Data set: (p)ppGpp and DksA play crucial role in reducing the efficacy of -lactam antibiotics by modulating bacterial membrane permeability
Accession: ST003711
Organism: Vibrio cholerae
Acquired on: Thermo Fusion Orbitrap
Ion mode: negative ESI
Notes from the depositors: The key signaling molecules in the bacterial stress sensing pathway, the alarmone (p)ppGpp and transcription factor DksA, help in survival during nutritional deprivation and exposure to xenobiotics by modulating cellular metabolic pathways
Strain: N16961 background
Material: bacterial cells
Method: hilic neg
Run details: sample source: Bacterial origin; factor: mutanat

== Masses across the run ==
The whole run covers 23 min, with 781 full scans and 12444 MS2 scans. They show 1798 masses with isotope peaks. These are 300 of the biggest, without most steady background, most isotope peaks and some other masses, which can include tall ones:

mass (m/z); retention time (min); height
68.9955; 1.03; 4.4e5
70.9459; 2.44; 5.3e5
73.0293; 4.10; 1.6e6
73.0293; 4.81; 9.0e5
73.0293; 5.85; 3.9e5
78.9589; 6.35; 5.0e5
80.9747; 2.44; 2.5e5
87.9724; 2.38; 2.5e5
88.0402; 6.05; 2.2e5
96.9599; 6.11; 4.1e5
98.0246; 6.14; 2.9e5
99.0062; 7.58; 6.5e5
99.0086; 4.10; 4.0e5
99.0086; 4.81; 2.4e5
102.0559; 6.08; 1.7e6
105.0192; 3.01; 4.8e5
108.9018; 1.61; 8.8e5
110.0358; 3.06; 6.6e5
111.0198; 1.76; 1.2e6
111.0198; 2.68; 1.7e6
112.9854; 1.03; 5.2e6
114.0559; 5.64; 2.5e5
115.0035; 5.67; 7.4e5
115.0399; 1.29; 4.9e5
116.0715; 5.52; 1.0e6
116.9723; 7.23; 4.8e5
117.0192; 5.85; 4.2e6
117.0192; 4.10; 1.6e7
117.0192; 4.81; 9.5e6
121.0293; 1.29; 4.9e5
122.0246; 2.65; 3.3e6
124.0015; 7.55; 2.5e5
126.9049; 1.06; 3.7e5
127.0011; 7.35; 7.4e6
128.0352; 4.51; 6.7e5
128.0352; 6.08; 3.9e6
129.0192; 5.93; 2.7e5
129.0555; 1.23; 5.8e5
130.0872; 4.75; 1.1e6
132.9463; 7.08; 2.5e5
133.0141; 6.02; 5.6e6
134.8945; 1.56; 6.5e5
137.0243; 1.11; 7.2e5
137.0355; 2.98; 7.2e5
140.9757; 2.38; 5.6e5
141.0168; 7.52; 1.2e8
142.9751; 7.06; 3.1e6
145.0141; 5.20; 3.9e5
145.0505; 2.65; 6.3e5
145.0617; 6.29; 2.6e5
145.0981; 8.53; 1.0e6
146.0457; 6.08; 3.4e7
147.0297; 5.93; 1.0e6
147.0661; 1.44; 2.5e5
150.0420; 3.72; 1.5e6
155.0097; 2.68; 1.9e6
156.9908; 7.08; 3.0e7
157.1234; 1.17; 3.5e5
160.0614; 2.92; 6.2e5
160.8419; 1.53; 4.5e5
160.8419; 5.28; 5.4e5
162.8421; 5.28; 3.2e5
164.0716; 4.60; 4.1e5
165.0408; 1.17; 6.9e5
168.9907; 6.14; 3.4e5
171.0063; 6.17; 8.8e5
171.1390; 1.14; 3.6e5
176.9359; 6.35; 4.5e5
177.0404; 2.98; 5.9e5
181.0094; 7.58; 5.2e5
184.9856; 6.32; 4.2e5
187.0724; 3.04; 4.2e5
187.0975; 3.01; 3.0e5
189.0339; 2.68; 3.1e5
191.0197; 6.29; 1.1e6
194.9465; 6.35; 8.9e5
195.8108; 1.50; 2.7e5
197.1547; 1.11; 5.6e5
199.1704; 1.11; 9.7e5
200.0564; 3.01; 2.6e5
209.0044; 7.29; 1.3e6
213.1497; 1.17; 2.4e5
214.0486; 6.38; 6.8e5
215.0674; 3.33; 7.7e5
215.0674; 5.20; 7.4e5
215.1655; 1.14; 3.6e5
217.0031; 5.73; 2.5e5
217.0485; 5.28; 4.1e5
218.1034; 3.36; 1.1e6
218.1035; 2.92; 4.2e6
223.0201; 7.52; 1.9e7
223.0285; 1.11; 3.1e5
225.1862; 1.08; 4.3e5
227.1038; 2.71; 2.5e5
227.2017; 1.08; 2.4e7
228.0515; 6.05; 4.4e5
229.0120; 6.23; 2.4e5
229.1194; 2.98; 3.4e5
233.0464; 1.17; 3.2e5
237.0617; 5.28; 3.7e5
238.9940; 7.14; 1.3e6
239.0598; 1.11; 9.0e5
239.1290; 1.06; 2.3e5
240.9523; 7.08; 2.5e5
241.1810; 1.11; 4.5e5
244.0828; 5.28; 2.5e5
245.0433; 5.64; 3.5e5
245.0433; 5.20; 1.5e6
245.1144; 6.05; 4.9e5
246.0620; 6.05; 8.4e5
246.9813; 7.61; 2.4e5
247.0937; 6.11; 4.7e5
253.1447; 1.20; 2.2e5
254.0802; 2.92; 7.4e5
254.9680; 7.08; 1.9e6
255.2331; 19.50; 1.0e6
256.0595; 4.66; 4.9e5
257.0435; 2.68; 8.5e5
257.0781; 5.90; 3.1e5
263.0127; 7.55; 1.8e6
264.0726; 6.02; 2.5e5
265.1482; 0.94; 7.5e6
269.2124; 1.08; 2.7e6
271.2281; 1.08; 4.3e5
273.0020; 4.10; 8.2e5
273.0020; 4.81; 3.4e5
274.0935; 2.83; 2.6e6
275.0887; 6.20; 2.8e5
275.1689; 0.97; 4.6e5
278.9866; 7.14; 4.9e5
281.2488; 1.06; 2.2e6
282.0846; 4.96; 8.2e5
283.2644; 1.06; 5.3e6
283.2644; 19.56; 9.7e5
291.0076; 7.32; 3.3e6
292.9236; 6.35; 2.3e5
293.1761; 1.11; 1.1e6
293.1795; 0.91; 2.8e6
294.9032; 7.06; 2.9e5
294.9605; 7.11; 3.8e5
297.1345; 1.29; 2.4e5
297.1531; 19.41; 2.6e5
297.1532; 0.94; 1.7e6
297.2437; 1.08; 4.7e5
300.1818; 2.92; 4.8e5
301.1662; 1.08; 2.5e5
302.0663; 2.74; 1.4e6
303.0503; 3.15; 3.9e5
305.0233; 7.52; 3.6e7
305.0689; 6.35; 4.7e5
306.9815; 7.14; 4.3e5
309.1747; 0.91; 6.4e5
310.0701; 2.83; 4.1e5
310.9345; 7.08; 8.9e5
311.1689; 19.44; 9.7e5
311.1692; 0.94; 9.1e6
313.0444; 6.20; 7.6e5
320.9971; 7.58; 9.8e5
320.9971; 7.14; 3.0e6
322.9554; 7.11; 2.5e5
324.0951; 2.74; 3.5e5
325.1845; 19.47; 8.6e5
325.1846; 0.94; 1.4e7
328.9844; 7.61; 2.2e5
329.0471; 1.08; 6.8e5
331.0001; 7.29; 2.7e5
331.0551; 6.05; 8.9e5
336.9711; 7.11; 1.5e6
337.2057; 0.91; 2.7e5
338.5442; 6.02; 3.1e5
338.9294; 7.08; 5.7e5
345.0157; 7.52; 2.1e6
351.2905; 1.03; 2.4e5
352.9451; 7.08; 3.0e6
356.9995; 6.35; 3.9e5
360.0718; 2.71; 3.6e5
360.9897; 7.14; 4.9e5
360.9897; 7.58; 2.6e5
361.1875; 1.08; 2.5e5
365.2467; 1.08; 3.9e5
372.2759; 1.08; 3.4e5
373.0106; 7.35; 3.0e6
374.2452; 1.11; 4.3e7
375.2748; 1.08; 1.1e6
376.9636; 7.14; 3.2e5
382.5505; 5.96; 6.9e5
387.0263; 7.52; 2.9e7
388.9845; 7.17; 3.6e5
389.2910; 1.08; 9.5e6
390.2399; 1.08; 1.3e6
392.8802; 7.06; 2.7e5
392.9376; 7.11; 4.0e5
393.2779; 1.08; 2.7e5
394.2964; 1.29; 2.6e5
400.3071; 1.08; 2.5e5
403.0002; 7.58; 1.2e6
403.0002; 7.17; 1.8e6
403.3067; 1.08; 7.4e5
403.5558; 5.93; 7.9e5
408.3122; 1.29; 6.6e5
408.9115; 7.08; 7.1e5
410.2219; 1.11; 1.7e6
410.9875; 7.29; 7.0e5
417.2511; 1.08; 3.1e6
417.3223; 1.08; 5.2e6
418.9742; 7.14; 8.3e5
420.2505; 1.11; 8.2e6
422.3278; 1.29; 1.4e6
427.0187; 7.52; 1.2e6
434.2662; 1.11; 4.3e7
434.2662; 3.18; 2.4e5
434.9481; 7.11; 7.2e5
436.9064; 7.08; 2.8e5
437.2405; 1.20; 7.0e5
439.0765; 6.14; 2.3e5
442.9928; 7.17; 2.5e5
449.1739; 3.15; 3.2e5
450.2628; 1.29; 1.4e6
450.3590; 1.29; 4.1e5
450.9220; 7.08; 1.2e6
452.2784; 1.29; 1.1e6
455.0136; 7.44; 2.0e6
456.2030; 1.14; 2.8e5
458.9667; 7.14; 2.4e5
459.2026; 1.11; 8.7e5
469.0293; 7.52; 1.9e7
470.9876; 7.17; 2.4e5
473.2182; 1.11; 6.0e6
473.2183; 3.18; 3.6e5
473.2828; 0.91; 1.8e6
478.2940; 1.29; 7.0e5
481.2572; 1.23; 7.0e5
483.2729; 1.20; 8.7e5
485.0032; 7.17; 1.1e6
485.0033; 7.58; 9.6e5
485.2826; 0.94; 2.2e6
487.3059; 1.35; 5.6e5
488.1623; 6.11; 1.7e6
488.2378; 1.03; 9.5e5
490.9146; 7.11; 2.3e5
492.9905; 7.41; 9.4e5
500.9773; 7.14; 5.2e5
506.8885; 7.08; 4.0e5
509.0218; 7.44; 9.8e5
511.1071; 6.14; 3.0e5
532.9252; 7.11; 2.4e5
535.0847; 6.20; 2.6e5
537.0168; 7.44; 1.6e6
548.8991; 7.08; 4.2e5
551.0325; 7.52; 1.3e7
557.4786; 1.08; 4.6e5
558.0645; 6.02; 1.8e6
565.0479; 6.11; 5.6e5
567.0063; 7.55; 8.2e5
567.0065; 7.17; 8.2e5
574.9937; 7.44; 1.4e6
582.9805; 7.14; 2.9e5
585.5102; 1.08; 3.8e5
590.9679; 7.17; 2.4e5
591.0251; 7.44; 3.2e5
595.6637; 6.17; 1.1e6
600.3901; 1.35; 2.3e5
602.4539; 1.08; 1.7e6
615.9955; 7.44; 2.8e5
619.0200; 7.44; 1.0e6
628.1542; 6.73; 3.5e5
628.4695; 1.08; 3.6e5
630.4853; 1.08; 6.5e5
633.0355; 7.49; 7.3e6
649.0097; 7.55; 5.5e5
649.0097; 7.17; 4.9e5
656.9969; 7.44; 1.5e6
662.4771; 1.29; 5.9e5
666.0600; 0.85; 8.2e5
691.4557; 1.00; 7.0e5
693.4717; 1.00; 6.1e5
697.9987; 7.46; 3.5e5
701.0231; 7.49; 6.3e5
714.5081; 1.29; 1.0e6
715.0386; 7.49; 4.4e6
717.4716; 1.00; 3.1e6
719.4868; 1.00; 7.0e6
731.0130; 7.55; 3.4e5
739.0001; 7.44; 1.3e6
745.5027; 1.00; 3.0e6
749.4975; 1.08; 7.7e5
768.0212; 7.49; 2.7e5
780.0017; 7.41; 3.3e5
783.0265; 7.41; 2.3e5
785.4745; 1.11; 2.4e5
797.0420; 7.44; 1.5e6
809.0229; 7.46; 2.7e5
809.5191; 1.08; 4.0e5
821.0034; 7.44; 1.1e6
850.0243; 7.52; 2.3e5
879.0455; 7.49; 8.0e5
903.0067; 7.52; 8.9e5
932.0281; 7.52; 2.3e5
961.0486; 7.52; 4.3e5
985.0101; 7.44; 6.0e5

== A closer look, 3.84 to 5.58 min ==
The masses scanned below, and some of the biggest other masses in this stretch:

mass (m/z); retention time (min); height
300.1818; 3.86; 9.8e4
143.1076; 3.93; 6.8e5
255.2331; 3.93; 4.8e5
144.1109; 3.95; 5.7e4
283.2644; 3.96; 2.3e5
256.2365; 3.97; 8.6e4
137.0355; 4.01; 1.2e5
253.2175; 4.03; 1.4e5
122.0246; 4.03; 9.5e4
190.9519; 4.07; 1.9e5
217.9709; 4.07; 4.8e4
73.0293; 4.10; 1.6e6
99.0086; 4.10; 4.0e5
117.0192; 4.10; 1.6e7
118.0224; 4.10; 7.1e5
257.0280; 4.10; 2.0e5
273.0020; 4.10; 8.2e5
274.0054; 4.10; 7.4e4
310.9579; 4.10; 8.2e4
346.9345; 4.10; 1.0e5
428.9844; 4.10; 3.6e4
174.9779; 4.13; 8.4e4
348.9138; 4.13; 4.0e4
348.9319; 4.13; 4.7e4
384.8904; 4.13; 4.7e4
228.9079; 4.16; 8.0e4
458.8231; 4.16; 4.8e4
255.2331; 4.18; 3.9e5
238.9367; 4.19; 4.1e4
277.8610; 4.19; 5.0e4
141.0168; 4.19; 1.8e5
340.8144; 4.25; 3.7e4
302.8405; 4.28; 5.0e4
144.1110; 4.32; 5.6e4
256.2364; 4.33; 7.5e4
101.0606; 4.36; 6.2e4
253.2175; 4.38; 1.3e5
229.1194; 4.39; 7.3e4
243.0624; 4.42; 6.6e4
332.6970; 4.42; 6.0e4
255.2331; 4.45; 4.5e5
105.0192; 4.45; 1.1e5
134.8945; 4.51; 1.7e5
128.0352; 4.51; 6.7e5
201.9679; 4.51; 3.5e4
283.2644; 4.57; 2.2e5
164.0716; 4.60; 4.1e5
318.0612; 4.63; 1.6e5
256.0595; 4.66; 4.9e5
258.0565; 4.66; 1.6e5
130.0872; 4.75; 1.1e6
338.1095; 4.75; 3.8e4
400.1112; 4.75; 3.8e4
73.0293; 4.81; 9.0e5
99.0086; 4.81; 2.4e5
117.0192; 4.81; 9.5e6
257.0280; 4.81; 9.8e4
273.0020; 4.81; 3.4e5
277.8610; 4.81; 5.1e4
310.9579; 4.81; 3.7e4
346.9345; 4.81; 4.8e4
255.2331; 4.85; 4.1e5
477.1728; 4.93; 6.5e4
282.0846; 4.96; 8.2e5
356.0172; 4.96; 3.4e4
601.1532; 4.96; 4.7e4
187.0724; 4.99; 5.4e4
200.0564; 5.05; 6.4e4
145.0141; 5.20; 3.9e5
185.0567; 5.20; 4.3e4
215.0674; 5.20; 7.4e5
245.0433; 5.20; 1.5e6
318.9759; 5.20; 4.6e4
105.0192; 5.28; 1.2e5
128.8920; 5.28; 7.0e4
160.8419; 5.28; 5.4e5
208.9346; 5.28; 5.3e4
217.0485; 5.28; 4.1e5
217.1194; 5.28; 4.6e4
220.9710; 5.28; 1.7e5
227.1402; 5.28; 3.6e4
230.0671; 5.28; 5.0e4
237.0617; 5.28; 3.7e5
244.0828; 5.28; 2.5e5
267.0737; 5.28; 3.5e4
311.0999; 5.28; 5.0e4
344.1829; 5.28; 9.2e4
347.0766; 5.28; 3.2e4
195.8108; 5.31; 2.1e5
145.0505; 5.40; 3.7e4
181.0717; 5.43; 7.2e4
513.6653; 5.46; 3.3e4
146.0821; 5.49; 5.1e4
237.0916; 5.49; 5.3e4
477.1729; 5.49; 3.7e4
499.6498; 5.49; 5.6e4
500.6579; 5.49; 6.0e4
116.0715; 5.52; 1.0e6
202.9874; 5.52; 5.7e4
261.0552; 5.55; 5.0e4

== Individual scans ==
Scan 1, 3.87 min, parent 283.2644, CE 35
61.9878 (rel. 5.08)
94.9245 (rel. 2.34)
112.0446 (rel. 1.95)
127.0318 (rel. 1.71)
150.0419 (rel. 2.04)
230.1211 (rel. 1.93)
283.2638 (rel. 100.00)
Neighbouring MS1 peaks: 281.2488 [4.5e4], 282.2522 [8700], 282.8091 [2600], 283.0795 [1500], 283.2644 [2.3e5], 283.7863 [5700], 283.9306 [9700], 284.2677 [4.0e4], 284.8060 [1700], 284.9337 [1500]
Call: Tentative composition C18H35O2-.

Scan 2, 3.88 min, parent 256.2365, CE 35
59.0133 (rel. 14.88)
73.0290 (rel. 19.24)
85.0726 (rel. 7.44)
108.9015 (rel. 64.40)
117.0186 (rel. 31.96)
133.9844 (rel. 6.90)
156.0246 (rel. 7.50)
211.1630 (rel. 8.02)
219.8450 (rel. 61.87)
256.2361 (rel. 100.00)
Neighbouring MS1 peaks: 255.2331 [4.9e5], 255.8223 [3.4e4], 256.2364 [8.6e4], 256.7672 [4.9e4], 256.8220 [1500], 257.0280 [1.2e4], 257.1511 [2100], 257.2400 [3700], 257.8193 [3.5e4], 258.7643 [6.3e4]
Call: Composition C16H31O2-; not identified further. What was isolated is the M+1 isotope of that ion.

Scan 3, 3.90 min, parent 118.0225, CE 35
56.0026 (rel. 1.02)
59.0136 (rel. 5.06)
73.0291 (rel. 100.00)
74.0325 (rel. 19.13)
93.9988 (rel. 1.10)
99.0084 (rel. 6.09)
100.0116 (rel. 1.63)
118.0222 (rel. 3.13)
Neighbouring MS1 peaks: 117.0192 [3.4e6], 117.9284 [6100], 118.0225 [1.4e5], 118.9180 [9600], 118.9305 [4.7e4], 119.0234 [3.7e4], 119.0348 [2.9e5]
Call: Ion C4H5O4-, likely [M-H]- of C4H6O4; structure open. What was isolated is the M+1 isotope of that ion. Confidence 0.75.

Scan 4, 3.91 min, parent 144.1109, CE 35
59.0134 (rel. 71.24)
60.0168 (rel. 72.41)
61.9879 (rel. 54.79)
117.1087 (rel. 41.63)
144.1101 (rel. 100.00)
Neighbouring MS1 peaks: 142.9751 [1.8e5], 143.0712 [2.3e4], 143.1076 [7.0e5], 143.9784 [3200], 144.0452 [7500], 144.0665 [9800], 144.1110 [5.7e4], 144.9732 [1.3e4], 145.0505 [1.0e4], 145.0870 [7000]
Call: Tentative composition C8H15O2-. What was isolated is the M+1 isotope of that ion.

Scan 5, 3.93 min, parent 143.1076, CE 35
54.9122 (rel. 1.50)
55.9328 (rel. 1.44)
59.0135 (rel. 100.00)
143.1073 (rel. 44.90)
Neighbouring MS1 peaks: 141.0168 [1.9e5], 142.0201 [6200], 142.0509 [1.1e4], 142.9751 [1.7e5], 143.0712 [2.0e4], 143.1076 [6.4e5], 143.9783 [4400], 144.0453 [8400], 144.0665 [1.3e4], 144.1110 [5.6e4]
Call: Ion C8H15O2-, likely [M-H]- of C8H16O2; structure open. Confidence 0.82.
Candidates for C8H16O2 [M-H]-, with the chance of each: 0.25 Hexyl acetate, CCCCCCOC(C)=O | 0.75 other
Peak assignments: 143.1073 = C8H15O2- (precursor) | 59.0135 = C2H3O2- (loss of C6H12)

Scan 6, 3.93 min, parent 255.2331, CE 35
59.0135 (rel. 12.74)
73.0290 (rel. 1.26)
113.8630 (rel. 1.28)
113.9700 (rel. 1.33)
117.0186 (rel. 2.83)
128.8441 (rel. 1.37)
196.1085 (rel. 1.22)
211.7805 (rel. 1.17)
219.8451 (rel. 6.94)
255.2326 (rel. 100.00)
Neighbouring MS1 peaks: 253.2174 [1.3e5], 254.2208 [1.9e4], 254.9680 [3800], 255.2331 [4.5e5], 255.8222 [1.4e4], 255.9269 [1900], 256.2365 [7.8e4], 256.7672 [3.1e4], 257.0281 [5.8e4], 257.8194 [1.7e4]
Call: Ion C16H31O2-, likely [M-H]- of C16H32O2; structure open.

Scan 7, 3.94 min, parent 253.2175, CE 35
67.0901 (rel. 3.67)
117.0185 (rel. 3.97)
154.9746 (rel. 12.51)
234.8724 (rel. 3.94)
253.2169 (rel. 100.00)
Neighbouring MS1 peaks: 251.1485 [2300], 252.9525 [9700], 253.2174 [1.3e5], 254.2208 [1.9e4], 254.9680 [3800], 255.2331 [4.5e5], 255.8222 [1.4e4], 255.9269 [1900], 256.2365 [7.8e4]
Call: Tentative composition C16H29O2-.

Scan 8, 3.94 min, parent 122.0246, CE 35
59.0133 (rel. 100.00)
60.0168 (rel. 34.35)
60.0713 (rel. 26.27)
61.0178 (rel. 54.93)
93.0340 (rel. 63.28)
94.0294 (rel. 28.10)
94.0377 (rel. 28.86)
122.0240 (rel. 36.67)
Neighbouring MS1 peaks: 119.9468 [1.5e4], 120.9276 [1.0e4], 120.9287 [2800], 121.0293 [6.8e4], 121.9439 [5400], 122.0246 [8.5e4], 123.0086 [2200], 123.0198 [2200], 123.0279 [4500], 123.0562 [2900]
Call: Tentative composition C6H4NO2-. This scan alone may not settle the call.

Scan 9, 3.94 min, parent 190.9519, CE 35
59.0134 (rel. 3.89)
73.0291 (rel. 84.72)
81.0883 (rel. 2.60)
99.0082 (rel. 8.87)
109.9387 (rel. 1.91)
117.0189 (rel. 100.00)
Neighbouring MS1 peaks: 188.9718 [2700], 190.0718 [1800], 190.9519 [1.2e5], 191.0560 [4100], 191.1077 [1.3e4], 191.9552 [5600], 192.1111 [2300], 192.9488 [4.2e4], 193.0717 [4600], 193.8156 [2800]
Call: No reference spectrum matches. Formula: undetermined.

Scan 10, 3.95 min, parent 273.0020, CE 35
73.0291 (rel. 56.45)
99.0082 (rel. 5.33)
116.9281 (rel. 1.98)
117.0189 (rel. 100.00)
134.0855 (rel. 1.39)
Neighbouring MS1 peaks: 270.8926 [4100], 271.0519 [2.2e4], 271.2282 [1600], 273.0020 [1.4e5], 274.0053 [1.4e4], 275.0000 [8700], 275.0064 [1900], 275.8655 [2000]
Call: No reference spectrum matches. Tentative formulas, best first: C6H10O10P-, score 0.85. Top candidate: [M-H]- of C6H11O10P. Assuming C6H10O10P-: fragment formulas: 117.0189 C4H5O4-, 99.0082 C4H3O3-, 73.0291 C3H5O2-.

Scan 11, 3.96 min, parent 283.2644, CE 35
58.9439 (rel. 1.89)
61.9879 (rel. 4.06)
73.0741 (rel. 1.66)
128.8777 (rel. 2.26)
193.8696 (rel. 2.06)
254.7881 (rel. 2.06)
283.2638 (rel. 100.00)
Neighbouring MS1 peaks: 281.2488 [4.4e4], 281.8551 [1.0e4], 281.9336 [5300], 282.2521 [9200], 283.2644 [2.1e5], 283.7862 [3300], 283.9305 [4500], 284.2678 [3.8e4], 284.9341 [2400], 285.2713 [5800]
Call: Tentative composition C18H35O2-.

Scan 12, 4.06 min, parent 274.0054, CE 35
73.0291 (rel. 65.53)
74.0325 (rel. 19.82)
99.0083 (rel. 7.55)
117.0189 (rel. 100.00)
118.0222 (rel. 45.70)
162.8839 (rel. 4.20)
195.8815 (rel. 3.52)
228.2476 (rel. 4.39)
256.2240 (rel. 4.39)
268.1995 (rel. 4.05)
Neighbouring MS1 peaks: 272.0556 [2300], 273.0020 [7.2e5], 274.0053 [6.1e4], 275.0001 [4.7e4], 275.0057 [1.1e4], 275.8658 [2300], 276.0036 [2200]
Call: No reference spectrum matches. Formula: undetermined.

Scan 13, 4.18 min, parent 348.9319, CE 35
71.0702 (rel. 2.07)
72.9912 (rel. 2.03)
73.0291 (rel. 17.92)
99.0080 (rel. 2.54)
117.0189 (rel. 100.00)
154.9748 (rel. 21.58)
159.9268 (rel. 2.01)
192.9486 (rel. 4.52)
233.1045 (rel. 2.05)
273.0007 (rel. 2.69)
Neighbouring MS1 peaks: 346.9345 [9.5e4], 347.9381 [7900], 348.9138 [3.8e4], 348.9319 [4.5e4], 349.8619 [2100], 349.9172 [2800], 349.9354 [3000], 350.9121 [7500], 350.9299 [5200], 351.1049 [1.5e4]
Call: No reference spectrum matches. Tentative formulas, best first: C12H5BrF3O4-, score 0.17.

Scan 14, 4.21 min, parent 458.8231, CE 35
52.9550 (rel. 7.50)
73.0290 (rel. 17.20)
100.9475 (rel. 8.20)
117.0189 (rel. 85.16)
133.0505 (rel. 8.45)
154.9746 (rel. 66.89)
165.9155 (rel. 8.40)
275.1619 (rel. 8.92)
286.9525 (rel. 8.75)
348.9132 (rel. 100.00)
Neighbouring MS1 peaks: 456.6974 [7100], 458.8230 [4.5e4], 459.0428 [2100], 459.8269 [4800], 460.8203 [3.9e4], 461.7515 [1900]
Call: Likely inorganic or metal-containing ion. Confidence 0.65.

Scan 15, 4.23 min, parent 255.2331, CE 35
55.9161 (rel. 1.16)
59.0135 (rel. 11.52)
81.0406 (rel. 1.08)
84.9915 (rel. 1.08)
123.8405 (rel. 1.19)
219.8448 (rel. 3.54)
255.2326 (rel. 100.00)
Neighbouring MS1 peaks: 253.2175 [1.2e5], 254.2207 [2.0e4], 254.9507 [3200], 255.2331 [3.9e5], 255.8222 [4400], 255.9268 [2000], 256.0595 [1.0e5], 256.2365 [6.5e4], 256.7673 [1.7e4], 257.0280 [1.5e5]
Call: Composition C16H31O2-; not identified further. Confidence 0.94.
Candidates for C16H32O2 [M-H]-, with the chance of each: 0.08 tetradecan-2-yl acetate, CCCCCCCCCCCCC(C)OC(C)=O | 0.06 Tetradecyl acetate, CCCCCCCCCCCCCCOC(C)=O | 0.05 tetradecan-6-yl acetate, CCCCCCCCC(CCCCC)OC(C)=O | 0.04 tetradecan-7-yl acetate, CCCCCCCC(CCCCCC)OC(C)=O | 0.77 other
Peak assignments: 255.2326 = C16H31O2- (precursor) | 59.0135 = C2H3O2-

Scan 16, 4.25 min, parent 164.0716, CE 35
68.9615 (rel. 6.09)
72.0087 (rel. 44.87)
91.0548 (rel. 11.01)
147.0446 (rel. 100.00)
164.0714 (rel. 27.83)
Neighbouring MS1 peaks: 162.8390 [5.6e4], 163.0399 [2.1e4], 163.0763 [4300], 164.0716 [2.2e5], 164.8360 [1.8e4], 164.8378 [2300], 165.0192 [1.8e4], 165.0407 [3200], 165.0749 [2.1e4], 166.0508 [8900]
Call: [M-H]- of C9H11NO2: Phenylalanine, NC(Cc1ccccc1)C(=O)O. Confidence 0.97.
Candidates for C9H11NO2 [M-H]-, with the chance of each: 0.97 Phenylalanine, NC(Cc1ccccc1)C(=O)O | 0.03 other
Peak assignments: 164.0714 = C9H10NO2- (precursor) | 147.0446 = C9H7O2- (loss of NH3) | 91.0548 = C7H7- (piece *Cc1ccccc1) | 72.0087 = C2H2NO2- (loss of C7H8)

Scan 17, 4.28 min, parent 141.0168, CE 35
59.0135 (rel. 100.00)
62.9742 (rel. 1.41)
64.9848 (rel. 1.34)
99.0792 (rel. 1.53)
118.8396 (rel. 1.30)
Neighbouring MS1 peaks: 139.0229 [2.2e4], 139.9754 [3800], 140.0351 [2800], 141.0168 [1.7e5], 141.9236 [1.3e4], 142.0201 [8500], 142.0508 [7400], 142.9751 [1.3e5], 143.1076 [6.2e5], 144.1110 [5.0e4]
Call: C4H4F3O2- fits the precursor's mass; [M-H]- of C4H5F3O2. Structure not assigned.
Peak assignments: 59.0135 = C2H3O2- (loss of C2HF3)

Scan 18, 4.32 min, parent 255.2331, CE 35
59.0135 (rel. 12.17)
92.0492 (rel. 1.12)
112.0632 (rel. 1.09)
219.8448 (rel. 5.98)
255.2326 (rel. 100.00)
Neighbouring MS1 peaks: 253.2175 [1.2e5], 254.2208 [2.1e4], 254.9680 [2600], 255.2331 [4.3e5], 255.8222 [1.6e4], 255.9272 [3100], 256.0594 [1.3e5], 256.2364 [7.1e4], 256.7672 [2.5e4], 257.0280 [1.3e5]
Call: Composition C16H31O2-; not identified further. Confidence 0.98.
Candidates for C16H32O2 [M-H]-, with the chance of each: 0.05 tetradecan-2-yl acetate, CCCCCCCCCCCCC(C)OC(C)=O | 0.04 Tetradecyl acetate, CCCCCCCCCCCCCCOC(C)=O | 0.04 tetradecan-6-yl acetate, CCCCCCCCC(CCCCC)OC(C)=O | 0.03 tetradecan-7-yl acetate, CCCCCCCC(CCCCCC)OC(C)=O | 0.84 other
Peak assignments: 255.2326 = C16H31O2- (precursor) | 59.0135 = C2H3O2-

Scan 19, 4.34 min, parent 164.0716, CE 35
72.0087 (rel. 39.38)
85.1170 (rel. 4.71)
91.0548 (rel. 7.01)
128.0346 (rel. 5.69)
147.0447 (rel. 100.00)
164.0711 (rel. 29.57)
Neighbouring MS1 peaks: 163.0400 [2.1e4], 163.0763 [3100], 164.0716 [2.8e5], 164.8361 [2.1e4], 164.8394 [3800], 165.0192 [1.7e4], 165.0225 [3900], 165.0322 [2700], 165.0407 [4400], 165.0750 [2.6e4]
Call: [M-H]- of C9H11NO2: Phenylalanine, NC(Cc1ccccc1)C(=O)O. Confidence 0.97.
Candidates for C9H11NO2 [M-H]-, with the chance of each: 0.97 Phenylalanine, NC(Cc1ccccc1)C(=O)O | 0.03 other
Peak assignments: 164.0711 = C9H10NO2- (precursor) | 147.0447 = C9H7O2- (loss of NH3) | 91.0548 = C7H7- (piece *Cc1ccccc1) | 72.0087 = C2H2NO2- (loss of C7H8)

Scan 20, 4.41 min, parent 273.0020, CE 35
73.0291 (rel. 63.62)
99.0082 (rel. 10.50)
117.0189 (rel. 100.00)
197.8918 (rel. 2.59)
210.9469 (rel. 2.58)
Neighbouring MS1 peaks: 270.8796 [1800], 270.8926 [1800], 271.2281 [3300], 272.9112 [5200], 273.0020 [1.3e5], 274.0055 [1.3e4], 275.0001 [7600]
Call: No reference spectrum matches. Tentative formulas, best first: C6H10O10P-, score 0.83. Top candidate: [M-H]- of C6H11O10P. Assuming C6H10O10P-: fragment formulas: 117.0189 C4H5O4-, 99.0082 C4H3O3-, 73.0291 C3H5O2-.

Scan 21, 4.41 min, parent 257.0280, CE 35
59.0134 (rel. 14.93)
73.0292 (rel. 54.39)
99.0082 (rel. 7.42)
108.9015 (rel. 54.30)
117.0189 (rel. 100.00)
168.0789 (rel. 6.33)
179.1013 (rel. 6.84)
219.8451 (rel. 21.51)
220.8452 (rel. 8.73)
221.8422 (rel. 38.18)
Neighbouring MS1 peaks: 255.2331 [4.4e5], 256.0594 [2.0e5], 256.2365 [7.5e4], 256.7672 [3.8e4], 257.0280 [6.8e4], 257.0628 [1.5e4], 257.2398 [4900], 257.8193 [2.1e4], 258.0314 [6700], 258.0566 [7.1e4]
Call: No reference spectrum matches. Formula: undetermined.

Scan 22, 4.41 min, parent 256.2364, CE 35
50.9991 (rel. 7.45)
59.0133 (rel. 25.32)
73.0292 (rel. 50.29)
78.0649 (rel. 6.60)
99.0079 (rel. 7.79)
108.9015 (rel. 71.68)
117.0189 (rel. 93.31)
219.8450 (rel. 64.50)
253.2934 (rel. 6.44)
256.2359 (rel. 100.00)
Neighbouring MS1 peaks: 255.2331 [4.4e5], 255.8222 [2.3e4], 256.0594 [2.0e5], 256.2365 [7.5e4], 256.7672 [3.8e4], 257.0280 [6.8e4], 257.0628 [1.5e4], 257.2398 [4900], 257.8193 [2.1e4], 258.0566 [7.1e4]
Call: Composition C16H31O2-; not identified further. What was isolated is the M+1 isotope of that ion. The spectrum may be mixed.

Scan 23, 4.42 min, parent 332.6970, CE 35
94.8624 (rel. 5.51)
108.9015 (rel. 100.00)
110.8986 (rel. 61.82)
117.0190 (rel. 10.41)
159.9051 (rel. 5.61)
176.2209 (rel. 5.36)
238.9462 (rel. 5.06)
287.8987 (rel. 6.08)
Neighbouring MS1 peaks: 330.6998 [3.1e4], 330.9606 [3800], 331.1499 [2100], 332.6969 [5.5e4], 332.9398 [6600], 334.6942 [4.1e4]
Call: Likely inorganic or metal-containing ion. This scan alone may not settle the call. Confidence 0.78.

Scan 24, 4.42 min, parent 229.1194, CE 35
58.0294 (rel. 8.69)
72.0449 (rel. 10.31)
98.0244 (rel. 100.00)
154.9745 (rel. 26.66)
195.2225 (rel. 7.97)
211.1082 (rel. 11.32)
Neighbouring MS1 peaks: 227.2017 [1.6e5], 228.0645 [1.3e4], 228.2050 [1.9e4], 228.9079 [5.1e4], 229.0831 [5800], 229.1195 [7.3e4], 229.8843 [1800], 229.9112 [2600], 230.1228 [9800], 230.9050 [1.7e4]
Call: Ion C10H17N2O4-, likely [M-H]- of C10H18N2O4; structure open. Confidence 0.91.
Candidates for C10H18N2O4 [M-H]-, with the chance of each: 0.17 CC(=O)NCCCCNC(=O)CCC(=O)O (in silico) | 0.83 other
Peak assignments: 211.1082 = C10H15N2O3- (loss of H2O) | 98.0244 = C4H4NO2- | 72.0449 = C3H6NO- | 58.0294 = C2H4NO-

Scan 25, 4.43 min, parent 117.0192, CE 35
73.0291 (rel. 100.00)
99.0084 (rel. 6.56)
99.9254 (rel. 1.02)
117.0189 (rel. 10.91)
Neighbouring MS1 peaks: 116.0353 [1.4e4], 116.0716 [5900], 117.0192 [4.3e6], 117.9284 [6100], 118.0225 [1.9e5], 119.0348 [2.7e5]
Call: Likely Succinic acid, O=C(O)CCC(=O)O (C4H6O4, [M-H]-). Confidence 0.72.
Candidates for C4H6O4 [M-H]-, with the chance of each: 0.72 Succinic acid, O=C(O)CCC(=O)O | 0.28 other
Peak assignments: 117.0189 = C4H5O4- (precursor) | 99.0084 = C4H3O3- (loss of H2O) | 73.0291 = C3H5O2- (loss of CO2)

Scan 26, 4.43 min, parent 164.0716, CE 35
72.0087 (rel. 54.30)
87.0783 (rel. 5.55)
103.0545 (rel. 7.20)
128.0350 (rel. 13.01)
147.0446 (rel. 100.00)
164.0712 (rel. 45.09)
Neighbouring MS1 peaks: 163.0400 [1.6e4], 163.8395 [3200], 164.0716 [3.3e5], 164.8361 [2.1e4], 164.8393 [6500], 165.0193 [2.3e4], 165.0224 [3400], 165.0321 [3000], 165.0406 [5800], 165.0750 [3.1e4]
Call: [M-H]- of C9H11NO2: Phenylalanine, NC(Cc1ccccc1)C(=O)O. Confidence 0.96.
Candidates for C9H11NO2 [M-H]-, with the chance of each: 0.96 Phenylalanine, NC(Cc1ccccc1)C(=O)O | 0.04 other
Peak assignments: 164.0712 = C9H10NO2- (precursor) | 147.0446 = C9H7O2- (loss of NH3) | 103.0545 = C8H7- (loss of CH3NO2) | 72.0087 = C2H2NO2- (loss of C7H8)

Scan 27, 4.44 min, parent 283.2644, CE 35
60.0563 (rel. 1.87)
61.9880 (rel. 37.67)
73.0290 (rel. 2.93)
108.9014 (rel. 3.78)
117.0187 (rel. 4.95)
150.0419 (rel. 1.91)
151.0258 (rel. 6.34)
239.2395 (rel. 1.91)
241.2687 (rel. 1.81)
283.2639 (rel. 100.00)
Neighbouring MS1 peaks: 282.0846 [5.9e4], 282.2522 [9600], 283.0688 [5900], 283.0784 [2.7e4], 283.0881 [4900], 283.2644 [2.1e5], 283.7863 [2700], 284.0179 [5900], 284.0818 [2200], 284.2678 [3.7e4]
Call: Tentative composition C18H35O2-.

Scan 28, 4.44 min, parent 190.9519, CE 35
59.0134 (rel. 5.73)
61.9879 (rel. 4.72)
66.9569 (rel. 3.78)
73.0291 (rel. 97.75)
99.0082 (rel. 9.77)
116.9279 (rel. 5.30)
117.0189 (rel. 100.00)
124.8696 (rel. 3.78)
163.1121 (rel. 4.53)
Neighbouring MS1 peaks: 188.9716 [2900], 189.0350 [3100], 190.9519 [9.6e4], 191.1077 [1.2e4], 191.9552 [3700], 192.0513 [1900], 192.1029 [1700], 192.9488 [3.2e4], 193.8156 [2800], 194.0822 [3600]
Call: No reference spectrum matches. Formula: undetermined.

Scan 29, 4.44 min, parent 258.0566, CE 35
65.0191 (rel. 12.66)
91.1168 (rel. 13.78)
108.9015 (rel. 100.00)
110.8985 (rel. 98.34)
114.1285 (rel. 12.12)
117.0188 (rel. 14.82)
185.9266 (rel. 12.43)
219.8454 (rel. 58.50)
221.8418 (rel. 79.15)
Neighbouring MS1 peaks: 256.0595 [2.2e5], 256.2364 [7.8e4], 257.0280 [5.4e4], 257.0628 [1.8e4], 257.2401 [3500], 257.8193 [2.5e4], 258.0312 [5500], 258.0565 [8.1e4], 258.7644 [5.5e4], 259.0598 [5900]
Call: Likely inorganic or metal-containing ion. Confidence 0.80. The spectrum may be mixed.

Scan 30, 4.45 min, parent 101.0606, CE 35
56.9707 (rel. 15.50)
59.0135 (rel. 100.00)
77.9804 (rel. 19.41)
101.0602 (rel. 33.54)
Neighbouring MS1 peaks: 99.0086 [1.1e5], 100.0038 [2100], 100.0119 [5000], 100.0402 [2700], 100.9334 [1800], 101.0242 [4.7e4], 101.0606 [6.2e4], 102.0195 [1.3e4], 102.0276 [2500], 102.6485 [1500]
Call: Tentative composition C5H9O2-. Confidence 0.68.
Peak assignments: 101.0602 = C5H9O2- (precursor) | 59.0135 = C2H3O2- (loss of C3H6)

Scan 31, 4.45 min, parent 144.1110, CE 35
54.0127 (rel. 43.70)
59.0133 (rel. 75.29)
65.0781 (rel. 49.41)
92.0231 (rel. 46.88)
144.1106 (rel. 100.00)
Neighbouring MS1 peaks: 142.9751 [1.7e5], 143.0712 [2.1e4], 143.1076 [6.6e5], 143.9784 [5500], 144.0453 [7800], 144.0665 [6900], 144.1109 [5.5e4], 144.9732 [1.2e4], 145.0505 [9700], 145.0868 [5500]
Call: Tentative composition C8H15O2-. What was isolated is the M+1 isotope of that ion.

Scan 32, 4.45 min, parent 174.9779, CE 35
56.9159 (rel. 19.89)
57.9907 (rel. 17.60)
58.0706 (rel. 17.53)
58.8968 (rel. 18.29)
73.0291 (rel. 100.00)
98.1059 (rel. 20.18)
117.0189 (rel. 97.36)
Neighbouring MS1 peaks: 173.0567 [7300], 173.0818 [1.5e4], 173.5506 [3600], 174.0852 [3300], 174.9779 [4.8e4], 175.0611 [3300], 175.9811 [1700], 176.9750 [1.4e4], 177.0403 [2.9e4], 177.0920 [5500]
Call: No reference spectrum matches. Formula: undetermined.

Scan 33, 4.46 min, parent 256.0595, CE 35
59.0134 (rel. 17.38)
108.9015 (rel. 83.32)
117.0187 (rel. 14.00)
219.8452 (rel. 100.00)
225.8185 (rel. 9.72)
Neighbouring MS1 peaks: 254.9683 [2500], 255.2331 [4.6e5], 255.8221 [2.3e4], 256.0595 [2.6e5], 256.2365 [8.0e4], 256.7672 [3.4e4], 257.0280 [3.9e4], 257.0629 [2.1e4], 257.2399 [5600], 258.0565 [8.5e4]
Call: Likely inorganic or metal-containing ion. Confidence 0.80.

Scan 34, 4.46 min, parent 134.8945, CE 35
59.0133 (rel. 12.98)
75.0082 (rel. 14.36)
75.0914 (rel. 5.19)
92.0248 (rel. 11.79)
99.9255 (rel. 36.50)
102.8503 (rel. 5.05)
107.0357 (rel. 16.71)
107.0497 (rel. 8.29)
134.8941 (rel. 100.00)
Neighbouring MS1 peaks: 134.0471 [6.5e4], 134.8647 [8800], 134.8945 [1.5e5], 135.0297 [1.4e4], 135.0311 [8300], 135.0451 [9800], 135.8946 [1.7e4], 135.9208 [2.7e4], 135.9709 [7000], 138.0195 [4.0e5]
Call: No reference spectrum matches. Formula: undetermined.

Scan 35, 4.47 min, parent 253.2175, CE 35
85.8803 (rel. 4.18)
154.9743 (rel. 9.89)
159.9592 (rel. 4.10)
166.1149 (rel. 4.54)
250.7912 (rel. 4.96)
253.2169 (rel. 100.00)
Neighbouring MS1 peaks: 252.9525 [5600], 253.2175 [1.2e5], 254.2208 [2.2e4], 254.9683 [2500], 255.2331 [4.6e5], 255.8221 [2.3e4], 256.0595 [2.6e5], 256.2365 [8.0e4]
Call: Tentative composition C16H29O2-.

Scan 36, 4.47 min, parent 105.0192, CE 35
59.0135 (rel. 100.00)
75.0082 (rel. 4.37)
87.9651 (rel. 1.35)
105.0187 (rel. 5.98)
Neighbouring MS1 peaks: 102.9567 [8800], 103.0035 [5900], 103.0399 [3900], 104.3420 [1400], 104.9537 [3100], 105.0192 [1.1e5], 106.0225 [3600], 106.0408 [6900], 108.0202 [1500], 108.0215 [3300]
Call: Composition C3H5O4-; not identified further. Confidence 0.94.
Peak assignments: 105.0187 = C3H5O4- (precursor) | 75.0082 = C2H3O3- (loss of CH2O) | 59.0135 = C2H3O2- (loss of CH2O2)

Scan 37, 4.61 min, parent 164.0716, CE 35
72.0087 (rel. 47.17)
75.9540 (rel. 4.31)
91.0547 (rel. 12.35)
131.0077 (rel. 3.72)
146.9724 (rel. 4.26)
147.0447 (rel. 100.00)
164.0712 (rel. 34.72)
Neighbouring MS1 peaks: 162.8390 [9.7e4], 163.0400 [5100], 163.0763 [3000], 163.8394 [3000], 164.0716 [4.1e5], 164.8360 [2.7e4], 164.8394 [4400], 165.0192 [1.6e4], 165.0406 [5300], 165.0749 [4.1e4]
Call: [M-H]- of C9H11NO2: Phenylalanine, NC(Cc1ccccc1)C(=O)O. Confidence 0.97.
Candidates for C9H11NO2 [M-H]-, with the chance of each: 0.97 Phenylalanine, NC(Cc1ccccc1)C(=O)O | 0.03 other
Peak assignments: 164.0712 = C9H10NO2- (precursor) | 147.0447 = C9H7O2- (loss of NH3) | 91.0547 = C7H7- (piece *Cc1ccccc1) | 72.0087 = C2H2NO2- (loss of C7H8)

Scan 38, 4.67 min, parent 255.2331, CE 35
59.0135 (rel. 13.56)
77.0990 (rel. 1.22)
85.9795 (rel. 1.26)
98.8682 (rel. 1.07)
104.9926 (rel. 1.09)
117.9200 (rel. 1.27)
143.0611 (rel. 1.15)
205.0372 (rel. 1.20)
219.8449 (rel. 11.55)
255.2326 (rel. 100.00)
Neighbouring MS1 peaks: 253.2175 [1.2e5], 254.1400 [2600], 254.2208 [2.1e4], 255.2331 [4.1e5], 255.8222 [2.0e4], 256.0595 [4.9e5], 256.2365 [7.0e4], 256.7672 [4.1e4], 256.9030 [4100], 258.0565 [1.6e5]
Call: Composition C16H31O2-; not identified further. Confidence 0.91.
Candidates for C16H32O2 [M-H]-, with the chance of each: 0.08 tetradecan-2-yl acetate, CCCCCCCCCCCCC(C)OC(C)=O | 0.06 Tetradecyl acetate, CCCCCCCCCCCCCCOC(C)=O | 0.04 tetradecan-6-yl acetate, CCCCCCCCC(CCCCC)OC(C)=O | 0.04 tetradecan-7-yl acetate, CCCCCCCC(CCCCCC)OC(C)=O | 0.78 other
Peak assignments: 255.2326 = C16H31O2- (precursor) | 59.0135 = C2H3O2-

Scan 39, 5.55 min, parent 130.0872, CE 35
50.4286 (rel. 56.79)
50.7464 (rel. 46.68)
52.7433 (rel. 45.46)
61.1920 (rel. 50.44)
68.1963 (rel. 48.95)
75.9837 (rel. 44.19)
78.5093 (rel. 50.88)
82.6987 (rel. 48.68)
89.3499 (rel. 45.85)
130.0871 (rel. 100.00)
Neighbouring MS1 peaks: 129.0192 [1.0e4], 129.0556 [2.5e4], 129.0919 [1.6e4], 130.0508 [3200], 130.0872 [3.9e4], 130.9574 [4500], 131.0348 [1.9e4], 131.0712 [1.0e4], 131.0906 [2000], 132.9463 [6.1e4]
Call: Tentative composition C6H12NO2-. This scan alone may not settle the call. Some main peaks are unassigned, so the spectrum may be mixed.

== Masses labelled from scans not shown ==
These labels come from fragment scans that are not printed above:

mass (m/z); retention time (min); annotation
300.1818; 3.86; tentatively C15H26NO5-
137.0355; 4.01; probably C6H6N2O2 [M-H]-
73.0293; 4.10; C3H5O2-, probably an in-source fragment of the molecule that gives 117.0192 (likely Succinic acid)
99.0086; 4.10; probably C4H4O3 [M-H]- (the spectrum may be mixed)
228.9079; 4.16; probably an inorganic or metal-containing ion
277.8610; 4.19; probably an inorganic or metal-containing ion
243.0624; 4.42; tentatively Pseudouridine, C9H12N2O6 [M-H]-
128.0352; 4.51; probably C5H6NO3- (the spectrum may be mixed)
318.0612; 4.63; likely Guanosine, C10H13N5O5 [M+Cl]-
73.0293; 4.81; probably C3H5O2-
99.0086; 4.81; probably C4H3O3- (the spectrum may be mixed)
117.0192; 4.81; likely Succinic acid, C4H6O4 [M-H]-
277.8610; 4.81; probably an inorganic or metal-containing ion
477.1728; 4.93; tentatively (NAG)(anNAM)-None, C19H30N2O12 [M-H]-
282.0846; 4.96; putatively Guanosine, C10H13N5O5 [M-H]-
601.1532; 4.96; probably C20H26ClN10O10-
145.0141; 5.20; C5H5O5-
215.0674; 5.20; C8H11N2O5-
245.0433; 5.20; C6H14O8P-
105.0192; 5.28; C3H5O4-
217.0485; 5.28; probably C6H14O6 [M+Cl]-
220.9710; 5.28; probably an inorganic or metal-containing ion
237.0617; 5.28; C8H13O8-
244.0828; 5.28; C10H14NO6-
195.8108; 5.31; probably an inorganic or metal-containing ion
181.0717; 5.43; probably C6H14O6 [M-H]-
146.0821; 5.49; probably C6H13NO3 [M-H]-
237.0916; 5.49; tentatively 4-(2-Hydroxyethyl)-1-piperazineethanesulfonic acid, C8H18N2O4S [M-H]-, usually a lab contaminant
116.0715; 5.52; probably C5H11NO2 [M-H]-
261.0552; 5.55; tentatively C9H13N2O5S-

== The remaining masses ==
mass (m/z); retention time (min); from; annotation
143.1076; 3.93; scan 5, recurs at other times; probably C8H16O2 [M-H]- (perhaps background, or a peak's tail)
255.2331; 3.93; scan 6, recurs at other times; probably C16H32O2 [M-H]- (perhaps background, or a peak's tail)
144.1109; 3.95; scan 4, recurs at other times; perhaps an isotope peak of C8H15O2- (perhaps background, or a peak's tail)
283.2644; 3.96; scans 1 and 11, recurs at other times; tentatively C18H35O2- (perhaps background, or a peak's tail)
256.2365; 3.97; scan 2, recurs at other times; perhaps an isotope peak of C16H31O2- (perhaps background, or a peak's tail)
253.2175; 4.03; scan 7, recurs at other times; tentatively C16H29O2- (perhaps background, or a peak's tail)
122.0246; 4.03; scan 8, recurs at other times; tentatively C6H4NO2- (perhaps background, or a peak's tail)
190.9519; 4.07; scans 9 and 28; unknown
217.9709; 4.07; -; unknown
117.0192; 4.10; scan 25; likely Succinic acid, C4H6O4 [M-H]-
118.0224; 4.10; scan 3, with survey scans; probably an isotope peak of 117.0192
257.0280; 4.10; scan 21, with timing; probably [2M+Na-2H]- of the molecule that gives 117.0192 (likely Succinic acid)
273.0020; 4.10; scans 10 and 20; unknown
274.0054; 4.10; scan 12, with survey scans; probably an isotope peak of 273.0020
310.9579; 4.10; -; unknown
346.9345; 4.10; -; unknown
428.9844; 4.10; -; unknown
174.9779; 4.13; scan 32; unknown
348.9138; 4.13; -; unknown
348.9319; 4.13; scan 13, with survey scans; probably an isotope peak of 346.9345
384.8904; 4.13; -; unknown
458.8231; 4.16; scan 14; probably an inorganic or metal-containing ion
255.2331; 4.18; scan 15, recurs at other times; C16H31O2- (perhaps background, or a peak's tail)
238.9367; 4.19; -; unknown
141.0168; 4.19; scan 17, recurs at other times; probably C4H5F3O2 [M-H]- (perhaps background, or a peak's tail)
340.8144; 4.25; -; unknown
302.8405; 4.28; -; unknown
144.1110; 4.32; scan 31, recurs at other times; perhaps an isotope peak of C8H15O2- (perhaps background, or a peak's tail)
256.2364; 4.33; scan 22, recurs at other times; perhaps an isotope peak of C16H31O2- (perhaps background, or a peak's tail)
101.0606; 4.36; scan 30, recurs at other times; tentatively C5H9O2- (perhaps background, or a peak's tail)
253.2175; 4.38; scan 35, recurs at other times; tentatively C16H29O2- (perhaps background, or a peak's tail)
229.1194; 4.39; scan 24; probably C10H18N2O4 [M-H]-
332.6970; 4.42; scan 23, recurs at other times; probably an inorganic or metal-containing ion (perhaps background, or a peak's tail)
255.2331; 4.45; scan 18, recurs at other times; C16H31O2- (perhaps background, or a peak's tail)
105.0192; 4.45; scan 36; C3H5O4-
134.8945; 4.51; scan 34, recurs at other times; unknown (perhaps background, or a peak's tail)
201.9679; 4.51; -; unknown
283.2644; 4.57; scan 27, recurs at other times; tentatively C18H35O2- (perhaps background, or a peak's tail)
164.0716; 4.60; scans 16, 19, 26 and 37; Phenylalanine, C9H11NO2 [M-H]-
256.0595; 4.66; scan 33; probably an inorganic or metal-containing ion
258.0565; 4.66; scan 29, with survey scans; probably an isotope peak of 256.0595
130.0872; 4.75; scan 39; tentatively C6H12NO2- (the spectrum may be mixed)
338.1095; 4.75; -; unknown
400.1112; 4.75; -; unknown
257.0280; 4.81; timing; probably [2M+Na-2H]- of the molecule that gives 117.0192 (likely Succinic acid)
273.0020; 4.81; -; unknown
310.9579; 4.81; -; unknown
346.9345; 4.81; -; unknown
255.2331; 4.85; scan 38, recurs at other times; C16H31O2- (perhaps background, or a peak's tail)
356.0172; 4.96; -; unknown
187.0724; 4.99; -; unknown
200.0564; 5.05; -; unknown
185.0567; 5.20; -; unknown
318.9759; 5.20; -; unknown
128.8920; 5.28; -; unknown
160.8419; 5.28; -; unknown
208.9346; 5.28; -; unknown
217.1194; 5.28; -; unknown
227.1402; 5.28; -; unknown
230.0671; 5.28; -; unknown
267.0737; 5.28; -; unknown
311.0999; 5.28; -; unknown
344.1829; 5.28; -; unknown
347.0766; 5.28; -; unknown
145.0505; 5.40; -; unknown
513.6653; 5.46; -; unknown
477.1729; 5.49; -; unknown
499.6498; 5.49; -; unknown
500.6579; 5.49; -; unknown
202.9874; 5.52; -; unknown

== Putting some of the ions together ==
- At 4.10 min, 3 masses probably come from one molecule, likely Succinic acid (C4H6O4): 117.0192 [M-H]-, 257.0280 [2M+Na-2H]- and 73.0293 fragment.
- At 4.81 min, 2 masses probably come from one molecule, likely Succinic acid (C4H6O4): 117.0192 [M-H]- and 257.0280 [2M+Na-2H]-.